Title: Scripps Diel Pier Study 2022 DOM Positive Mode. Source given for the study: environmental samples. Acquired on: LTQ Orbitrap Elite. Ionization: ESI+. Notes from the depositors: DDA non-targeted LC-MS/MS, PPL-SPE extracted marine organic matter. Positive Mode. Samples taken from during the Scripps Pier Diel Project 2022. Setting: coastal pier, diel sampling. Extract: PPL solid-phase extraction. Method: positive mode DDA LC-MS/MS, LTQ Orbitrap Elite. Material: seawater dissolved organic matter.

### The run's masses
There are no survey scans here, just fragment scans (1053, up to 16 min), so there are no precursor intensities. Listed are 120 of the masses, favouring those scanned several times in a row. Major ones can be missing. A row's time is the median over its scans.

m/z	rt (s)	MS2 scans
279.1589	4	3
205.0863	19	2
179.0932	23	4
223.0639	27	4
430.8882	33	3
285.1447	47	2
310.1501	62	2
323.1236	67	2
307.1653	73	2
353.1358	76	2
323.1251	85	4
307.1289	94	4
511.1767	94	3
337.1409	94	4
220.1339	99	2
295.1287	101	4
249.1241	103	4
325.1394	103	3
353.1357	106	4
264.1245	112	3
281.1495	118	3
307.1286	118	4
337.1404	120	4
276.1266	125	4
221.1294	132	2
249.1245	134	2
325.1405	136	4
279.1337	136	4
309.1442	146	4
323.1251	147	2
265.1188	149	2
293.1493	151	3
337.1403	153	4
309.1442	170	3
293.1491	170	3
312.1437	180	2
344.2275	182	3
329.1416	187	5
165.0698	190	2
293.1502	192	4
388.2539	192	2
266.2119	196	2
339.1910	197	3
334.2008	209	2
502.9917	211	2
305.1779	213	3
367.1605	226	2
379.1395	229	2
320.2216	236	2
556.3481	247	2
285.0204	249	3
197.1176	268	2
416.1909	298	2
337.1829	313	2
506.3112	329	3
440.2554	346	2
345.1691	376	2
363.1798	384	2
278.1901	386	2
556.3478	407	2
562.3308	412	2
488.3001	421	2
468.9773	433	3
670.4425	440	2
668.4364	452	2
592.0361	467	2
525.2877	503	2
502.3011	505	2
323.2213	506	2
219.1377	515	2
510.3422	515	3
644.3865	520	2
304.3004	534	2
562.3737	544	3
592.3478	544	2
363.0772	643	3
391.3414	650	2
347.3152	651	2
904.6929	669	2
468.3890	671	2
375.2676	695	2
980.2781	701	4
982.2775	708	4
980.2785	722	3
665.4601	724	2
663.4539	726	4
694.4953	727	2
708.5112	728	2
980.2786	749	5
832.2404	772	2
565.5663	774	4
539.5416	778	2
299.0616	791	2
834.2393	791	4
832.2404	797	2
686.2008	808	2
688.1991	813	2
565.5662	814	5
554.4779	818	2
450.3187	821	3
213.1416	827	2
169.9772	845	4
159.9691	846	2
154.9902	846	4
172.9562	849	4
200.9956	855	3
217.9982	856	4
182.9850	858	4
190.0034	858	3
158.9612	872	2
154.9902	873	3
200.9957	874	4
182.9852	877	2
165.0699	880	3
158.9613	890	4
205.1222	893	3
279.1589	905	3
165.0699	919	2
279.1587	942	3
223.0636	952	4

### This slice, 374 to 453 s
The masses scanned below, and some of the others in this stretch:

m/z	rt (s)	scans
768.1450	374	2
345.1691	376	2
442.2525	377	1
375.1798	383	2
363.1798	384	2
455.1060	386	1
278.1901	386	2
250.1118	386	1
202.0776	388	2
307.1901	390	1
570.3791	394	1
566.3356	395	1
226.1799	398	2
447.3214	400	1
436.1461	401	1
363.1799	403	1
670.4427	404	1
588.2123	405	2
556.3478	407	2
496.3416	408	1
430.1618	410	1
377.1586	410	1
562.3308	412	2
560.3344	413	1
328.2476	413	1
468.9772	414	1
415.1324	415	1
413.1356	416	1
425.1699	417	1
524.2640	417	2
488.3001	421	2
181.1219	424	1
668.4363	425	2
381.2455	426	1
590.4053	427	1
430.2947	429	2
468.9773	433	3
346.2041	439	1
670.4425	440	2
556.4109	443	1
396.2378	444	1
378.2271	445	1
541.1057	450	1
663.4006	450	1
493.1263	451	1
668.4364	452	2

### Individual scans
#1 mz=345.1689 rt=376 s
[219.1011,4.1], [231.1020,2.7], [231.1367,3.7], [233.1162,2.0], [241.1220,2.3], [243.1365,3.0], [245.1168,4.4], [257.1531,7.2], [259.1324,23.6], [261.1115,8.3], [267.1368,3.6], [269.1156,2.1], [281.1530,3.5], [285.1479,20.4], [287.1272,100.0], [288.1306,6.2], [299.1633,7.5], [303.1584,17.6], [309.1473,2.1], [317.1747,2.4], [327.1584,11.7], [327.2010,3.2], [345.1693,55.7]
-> The ion is C20H25O5+.
Peaks: 219.1011: C13H15O3+ | 245.1168: C15H17O3+ | 257.1531: C17H21O2+ | 259.1324: C16H19O3+ | 261.1115: C15H17O4+ | 285.1479: C18H21O3+ | 287.1272: C17H19O4+ | 299.1633: C19H23O3+ | 303.1584: C18H23O4+ | 327.1584: C20H23O4+ | 345.1693: C20H25O5+ (precursor)

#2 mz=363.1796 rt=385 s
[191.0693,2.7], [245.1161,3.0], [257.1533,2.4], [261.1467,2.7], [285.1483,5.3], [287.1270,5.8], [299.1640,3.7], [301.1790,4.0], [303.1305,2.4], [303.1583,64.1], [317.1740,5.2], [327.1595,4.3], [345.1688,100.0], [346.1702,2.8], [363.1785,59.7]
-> C20H27O6+; most likely C20H26O6 as [M+H]+. No structure assigned.
Peaks: 285.1483: C18H21O3+ | 287.1270: C17H19O4+ | 301.1790: C19H25O3+ | 303.1583: C18H23O4+ | 317.1740: C19H25O4+ | 345.1688: C20H25O5+ | 363.1785: C20H27O6+ (precursor)

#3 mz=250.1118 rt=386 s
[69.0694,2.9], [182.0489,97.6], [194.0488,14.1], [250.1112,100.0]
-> Likely N-(3-methylbut-2-enyl)-2-methylsulfanyl-7H-purin-6-amine, CSc1nc(NCC=C(C)C)c2[nH]cnc2n1 (C11H15N5S, [M+H]+). Likely class: Imidazopyrimidines.
Peaks: 182.0489: C6H8N5S+ (*Nc1nc(SC)nc2nc[nH]c12) | 194.0488: C7H8N5S+ (*CNc1nc(SC)nc2nc[nH]c12) | 250.1112: C11H16N5S+ (precursor)
Possible structures for C11H15N5S [M+H]+ (probability): 0.74 N-(3-methylbut-2-enyl)-2-methylsulfanyl-7H-purin-6-amine, CSc1nc(NCC=C(C)C)c2[nH]cnc2n1 | 0.26 other

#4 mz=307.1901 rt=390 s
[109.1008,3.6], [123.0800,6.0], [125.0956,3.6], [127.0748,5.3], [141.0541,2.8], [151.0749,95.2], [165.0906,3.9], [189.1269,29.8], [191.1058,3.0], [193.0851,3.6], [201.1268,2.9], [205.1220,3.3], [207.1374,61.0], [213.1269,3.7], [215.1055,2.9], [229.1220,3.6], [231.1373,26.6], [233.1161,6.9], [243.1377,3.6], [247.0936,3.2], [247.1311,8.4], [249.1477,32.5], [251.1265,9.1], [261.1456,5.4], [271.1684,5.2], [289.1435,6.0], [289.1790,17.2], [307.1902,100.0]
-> The ion is C18H27O4+.
Peaks: 123.0800: C8H11O+ | 127.0748: C7H11O2+ | 151.0749: C9H11O2+ | 165.0906: C10H13O2+ | 189.1269: C13H17O+ | 207.1374: C13H19O2+ | 231.1373: C15H19O2+ | 233.1161: C14H17O3+ | 247.1311: C15H19O3+ | 249.1477: C15H21O3+ | 251.1265: C14H19O4+ | 271.1684: C18H23O2+ | 289.1790: C18H25O3+ | 307.1902: C18H27O4+ (precursor)

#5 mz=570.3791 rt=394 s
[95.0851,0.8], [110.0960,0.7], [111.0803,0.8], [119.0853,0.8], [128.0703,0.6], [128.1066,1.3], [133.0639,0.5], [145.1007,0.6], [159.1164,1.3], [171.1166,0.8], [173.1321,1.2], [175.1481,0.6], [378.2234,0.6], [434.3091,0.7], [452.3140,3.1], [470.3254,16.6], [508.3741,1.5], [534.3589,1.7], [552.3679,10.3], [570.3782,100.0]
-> The ion is C34H52NO6+.
Peaks: 95.0851: C7H11+ | 110.0960: C7H12N+ | 111.0803: C7H11O+ | 119.0853: C9H11+ | 128.1066: C7H14NO+ | 159.1164: C12H15+ | 171.1166: C13H15+ | 173.1321: C13H17+ | 452.3140: C29H42NO3+ | 470.3254: C29H44NO4+ | 552.3679: C34H50NO5+ | 570.3782: C34H52NO6+ (precursor)

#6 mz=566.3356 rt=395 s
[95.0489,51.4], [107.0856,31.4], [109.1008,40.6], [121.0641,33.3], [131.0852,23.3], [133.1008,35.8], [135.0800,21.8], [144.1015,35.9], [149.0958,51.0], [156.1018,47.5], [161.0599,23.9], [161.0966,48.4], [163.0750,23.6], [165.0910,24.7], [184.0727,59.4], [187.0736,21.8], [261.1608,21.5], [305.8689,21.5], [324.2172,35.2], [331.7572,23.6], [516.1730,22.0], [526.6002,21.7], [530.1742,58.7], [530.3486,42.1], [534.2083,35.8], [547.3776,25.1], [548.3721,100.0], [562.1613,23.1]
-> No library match. No confident formula. Fragments with one fitting formula: 165.0910 C10H13O2+, 156.1018 C8H14NO2+, 149.0958 C10H13O+, 144.1015 C7H14NO2+, 135.0800 C9H11O+, 133.1008 C10H13+, 131.0852 C10H11+, 121.0641 C8H9O+, 109.1008 C8H13+, 107.0856 C8H11+, 95.0489 C6H7O+.

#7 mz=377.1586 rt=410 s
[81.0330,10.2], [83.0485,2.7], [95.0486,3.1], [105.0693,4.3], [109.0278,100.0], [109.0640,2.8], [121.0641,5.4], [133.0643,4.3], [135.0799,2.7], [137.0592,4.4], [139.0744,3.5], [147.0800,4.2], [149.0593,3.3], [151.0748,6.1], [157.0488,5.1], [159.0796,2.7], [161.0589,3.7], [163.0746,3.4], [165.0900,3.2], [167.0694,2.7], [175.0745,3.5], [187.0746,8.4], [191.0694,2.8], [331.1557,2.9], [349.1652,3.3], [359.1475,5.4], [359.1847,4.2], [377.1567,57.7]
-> The ion is C20H25O7+.
Peaks: 81.0330: C5H5O+ | 105.0693: C8H9+ | 109.0278: C6H5O2+ | 121.0641: C8H9O+ | 133.0643: C9H9O+ | 137.0592: C8H9O2+ | 147.0800: C10H11O+ | 151.0748: C9H11O2+ | 157.0488: C7H9O4+ | 187.0746: C12H11O2+ | 359.1475: C20H23O6+ | 377.1567: C20H25O7+ (precursor)

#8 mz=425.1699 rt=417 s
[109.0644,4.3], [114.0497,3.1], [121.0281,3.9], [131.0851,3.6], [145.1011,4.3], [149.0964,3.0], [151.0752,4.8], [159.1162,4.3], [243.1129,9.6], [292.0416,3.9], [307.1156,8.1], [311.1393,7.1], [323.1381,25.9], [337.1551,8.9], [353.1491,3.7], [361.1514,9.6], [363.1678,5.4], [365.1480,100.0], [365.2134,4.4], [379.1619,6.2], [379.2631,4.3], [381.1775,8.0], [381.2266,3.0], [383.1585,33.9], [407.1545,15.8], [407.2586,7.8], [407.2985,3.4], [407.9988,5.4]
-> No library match. Formula candidates: C19H31NaO7P+ 0.10. Mass differences fit C2H2O to 383.1585, C2H4O2 to 365.1480.

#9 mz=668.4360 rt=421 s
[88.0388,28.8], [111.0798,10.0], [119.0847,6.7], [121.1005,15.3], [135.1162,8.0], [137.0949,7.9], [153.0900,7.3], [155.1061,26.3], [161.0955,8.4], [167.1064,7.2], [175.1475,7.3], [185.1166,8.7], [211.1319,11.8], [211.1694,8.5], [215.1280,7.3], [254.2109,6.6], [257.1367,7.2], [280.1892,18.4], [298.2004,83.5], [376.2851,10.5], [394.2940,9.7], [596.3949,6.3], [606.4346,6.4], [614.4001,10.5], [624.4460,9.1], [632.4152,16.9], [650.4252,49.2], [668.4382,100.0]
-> The ion is C36H62NO10+.
Peaks: 88.0388: C3H6NO2+ | 111.0798: C7H11O+ | 119.0847: C9H11+ | 121.1005: C9H13+ | 135.1162: C10H15+ | 137.0949: C9H13O+ | 153.0900: C9H13O2+ | 155.1061: C9H15O2+ | 161.0955: C11H13O+ | 167.1064: C10H15O2+ | 175.1475: C13H19+ | 185.1166: C10H17O3+ | 211.1319: C12H19O3+ | 211.1694: C13H23O2+ | 254.2109: C15H28NO2+ | 257.1367: C13H21O5+ | 280.1892: C16H26NO3+ | 298.2004: C16H28NO4+ | 394.2940: C23H40NO4+ | 606.4346: C35H60NO7+ | 614.4001: C33H58O10+• | 624.4460: C35H62NO8+ | 632.4152: C36H58NO8+ | 650.4252: C36H60NO9+ | 668.4382: C36H62NO10+ (precursor)

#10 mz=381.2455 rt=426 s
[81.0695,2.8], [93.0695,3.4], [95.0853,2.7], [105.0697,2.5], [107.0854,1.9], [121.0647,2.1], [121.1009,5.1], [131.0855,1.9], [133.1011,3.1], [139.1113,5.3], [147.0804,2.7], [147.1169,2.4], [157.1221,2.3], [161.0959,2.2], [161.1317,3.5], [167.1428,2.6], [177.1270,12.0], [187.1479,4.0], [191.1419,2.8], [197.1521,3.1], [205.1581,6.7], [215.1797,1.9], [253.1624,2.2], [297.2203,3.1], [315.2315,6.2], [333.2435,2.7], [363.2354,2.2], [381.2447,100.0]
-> Precursor ion composition C22H37O3S+; no structure assigned.
Peaks: 81.0695: C6H9+ | 93.0695: C7H9+ | 95.0853: C7H11+ | 105.0697: C8H9+ | 107.0854: C8H11+ | 121.0647: C8H9O+ | 121.1009: C9H13+ | 131.0855: C10H11+ | 133.1011: C10H13+ | 139.1113: C9H15O+ | 147.0804: C10H11O+ | 147.1169: C11H15+ | 157.1221: C9H17O2+ | 161.0959: C11H13O+ | 161.1317: C12H17+ | 167.1428: C11H19O+ | 177.1270: C12H17O+ | 187.1479: C14H19+ | 191.1419: C13H19O+ | 197.1521: C12H21O2+ | 205.1581: C14H21O+ | 297.2203: C21H29O+ | 315.2315: C21H31O2+ | 381.2447: C22H37O3S+ (precursor)

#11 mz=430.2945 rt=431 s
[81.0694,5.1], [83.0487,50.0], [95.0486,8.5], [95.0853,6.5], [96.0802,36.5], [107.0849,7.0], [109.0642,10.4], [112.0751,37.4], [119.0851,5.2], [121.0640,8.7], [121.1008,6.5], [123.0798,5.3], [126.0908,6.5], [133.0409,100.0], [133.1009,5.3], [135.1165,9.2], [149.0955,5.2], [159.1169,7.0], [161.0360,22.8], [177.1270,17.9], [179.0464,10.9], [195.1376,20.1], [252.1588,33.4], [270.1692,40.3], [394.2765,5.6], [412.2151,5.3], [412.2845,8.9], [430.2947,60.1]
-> Best ion formula, uncertain: C26H40NO4+. This scan alone may not settle the call.
Peaks: 81.0694: C6H9+ | 83.0487: C5H7O+ | 95.0486: C6H7O+ | 95.0853: C7H11+ | 96.0802: C6H10N+ | 107.0849: C8H11+ | 109.0642: C7H9O+ | 112.0751: C6H10NO+ | 119.0851: C9H11+ | 121.0640: C8H9O+ | 121.1008: C9H13+ | 123.0798: C8H11O+ | 126.0908: C7H12NO+ | 133.1009: C10H13+ | 135.1165: C10H15+ | 149.0955: C10H13O+ | 159.1169: C12H15+ | 177.1270: C12H17O+ | 195.1376: C12H19O2+ | 252.1588: C14H22NO3+ | 270.1692: C14H24NO4+ | 412.2845: C26H38NO3+ | 430.2947: C26H40NO4+ (precursor)

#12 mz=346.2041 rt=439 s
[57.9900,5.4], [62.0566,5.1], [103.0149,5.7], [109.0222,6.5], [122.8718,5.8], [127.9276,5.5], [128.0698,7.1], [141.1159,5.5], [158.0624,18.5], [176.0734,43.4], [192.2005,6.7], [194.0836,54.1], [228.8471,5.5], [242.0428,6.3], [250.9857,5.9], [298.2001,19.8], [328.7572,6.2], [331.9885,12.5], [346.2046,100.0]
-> Best ion formula, uncertain: C17H32NO4S+. This scan alone may not settle the call.
Peaks: 128.0698: C6H10NO2+ | 158.0624: C7H12NOS+ | 176.0734: C7H14NO2S+ | 194.0836: C7H16NO3S+ | 298.2001: C16H28NO4+ | 346.2046: C17H32NO4S+ (precursor)

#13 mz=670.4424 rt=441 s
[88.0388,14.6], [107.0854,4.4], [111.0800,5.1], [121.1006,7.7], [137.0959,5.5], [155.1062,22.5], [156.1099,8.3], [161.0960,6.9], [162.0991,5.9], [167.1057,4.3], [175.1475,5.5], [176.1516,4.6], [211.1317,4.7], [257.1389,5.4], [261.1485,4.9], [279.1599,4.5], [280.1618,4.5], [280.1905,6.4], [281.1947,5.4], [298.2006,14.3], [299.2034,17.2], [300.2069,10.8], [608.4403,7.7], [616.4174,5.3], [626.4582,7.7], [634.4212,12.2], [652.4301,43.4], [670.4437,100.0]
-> Best ion formula, uncertain: C36H62NO10+. The selected precursor is its M+2 isotope peak.

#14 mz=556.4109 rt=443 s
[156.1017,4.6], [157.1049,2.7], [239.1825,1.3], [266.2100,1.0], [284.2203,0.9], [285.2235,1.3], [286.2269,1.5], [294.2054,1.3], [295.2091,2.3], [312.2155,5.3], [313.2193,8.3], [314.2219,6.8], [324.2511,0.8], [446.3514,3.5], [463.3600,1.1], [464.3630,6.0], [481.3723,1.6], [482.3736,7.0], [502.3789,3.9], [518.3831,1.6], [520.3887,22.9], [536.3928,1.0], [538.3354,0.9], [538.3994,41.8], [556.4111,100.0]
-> Best ion formula, uncertain: C33H54N3O4+.
Peaks: 156.1017: C8H14NO2+ | 312.2155: C17H30NO4+ | 314.2219: C19H28N3O+ | 446.3514: C30H44N3+ | 502.3789: C33H48N3O+ | 520.3887: C33H50N3O2+ | 538.3994: C33H52N3O3+ | 556.4111: C33H54N3O4+ (precursor)

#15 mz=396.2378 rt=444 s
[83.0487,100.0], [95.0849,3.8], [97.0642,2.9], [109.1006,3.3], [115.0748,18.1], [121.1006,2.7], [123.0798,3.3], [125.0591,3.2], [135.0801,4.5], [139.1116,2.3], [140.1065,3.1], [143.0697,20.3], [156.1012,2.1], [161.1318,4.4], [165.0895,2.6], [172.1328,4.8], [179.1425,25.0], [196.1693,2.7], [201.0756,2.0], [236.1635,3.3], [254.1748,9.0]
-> Best ion formula, uncertain: C21H34NO6+.
Peaks: 83.0487: C5H7O+ | 115.0748: C6H11O2+ | 135.0801: C9H11O+ | 143.0697: C7H11O3+ | 161.1318: C12H17+ | 172.1328: C9H18NO2+ | 179.1425: C12H19O+ | 254.1748: C14H24NO3+

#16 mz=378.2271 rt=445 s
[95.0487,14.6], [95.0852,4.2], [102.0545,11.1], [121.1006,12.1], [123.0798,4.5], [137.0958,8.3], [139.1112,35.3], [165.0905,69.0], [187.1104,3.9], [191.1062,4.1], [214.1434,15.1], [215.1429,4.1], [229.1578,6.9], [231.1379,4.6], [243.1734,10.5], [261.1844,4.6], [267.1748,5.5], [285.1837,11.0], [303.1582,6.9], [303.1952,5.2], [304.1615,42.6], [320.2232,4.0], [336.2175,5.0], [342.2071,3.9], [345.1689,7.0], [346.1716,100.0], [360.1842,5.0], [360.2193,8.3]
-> The ion is C21H32NO5+. This scan alone may not settle the call.
Peaks: 95.0487: C6H7O+ | 95.0852: C7H11+ | 102.0545: C4H8NO2+ | 121.1006: C9H13+ | 123.0798: C8H11O+ | 137.0958: C9H13O+ | 139.1112: C9H15O+ | 165.0905: C10H13O2+ | 191.1062: C12H15O2+ | 214.1434: C11H20NO3+ | 215.1429: C15H19O+ | 229.1578: C16H21O+ | 231.1379: C15H19O2+ | 243.1734: C17H23O+ | 261.1844: C17H25O2+ | 285.1837: C19H25O2+ | 303.1582: C18H23O4+ | 303.1952: C19H27O3+

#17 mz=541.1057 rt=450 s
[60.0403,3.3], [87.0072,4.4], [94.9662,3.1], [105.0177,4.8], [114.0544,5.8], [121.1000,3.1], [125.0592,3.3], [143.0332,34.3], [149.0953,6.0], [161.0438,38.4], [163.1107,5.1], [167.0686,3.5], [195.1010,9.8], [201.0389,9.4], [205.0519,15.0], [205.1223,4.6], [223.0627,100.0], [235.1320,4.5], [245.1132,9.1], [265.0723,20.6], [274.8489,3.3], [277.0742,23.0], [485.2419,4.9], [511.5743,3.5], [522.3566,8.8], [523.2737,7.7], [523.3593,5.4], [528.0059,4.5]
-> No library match. No confident formula. Fragments with one fitting formula: 163.1107 C11H15O+, 161.0438 C6H9O5+, 149.0953 C10H13O+, 114.0544 C5H8NO2+.

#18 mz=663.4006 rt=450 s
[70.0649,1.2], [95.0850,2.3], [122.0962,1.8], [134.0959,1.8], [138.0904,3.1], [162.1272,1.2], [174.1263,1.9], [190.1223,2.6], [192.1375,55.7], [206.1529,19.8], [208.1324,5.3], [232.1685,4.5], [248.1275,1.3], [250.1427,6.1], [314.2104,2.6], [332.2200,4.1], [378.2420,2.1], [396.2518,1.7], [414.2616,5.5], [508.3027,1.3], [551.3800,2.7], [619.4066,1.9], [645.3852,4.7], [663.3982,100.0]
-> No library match. Formula candidates: C39H55N2O7+ 0.09.

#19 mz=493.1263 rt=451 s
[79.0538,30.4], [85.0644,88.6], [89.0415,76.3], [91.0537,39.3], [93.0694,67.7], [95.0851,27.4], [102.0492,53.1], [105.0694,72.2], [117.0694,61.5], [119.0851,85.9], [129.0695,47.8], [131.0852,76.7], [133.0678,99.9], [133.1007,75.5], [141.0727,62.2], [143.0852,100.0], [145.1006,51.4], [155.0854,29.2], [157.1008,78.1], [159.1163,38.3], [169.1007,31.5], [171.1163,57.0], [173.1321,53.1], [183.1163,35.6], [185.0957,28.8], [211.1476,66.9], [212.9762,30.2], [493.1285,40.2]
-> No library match. Formula candidates: C22H25N2O9S+ 0.11. Fragments with one fitting formula: 173.1321 C13H17+, 171.1163 C13H15+, 169.1007 C13H13+, 159.1163 C12H15+, 157.1008 C12H13+, 155.0854 C12H11+, 145.1006 C11H13+, 143.0852 C11H11+, 133.1007 C10H13+, 131.0852 C10H11+, 129.0695 C10H9+, 119.0851 C9H11+, 117.0694 C9H9+, 105.0694 C8H9+, 95.0851 C7H11+, 93.0694 C7H9+, 91.0537 C7H7+, 85.0644 C5H9O+, 79.0538 C6H7+. Possible markers: 91.0537 (benzyl or tropylium).

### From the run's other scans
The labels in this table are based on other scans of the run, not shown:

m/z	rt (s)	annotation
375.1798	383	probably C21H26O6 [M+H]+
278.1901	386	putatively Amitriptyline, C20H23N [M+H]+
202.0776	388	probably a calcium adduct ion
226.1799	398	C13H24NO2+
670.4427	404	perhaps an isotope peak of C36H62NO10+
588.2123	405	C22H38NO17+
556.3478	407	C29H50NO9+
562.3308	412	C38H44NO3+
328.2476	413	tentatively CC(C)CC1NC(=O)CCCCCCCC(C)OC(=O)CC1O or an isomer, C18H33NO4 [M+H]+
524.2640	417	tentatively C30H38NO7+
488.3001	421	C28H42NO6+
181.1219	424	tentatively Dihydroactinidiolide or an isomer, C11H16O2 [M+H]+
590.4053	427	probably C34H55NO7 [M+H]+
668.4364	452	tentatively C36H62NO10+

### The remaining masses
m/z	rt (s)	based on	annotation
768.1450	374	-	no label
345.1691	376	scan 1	C20H25O5+
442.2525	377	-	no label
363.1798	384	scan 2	probably C20H26O6 [M+H]+
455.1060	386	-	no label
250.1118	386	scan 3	likely N-(3-methylbut-2-enyl)-2-methylsulfanyl-7H-purin-6-amine, C11H15N5S [M+H]+
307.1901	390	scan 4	C18H27O4+
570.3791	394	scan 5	C34H52NO6+
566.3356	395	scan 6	no label
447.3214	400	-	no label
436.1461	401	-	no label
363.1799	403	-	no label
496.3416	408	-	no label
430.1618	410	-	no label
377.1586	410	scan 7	C20H25O7+
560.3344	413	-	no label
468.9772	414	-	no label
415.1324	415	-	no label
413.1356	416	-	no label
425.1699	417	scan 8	no label
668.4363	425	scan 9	C36H62NO10+
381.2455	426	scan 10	C22H37O3S+
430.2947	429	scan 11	tentatively C26H40NO4+
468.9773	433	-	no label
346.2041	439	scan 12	tentatively C17H32NO4S+
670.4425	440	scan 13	perhaps an isotope peak of C36H62NO10+
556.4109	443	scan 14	tentatively C33H54N3O4+
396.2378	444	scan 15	tentatively C21H34NO6+
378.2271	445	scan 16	probably C21H32NO5+
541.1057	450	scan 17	no label
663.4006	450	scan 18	no label
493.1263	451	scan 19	no label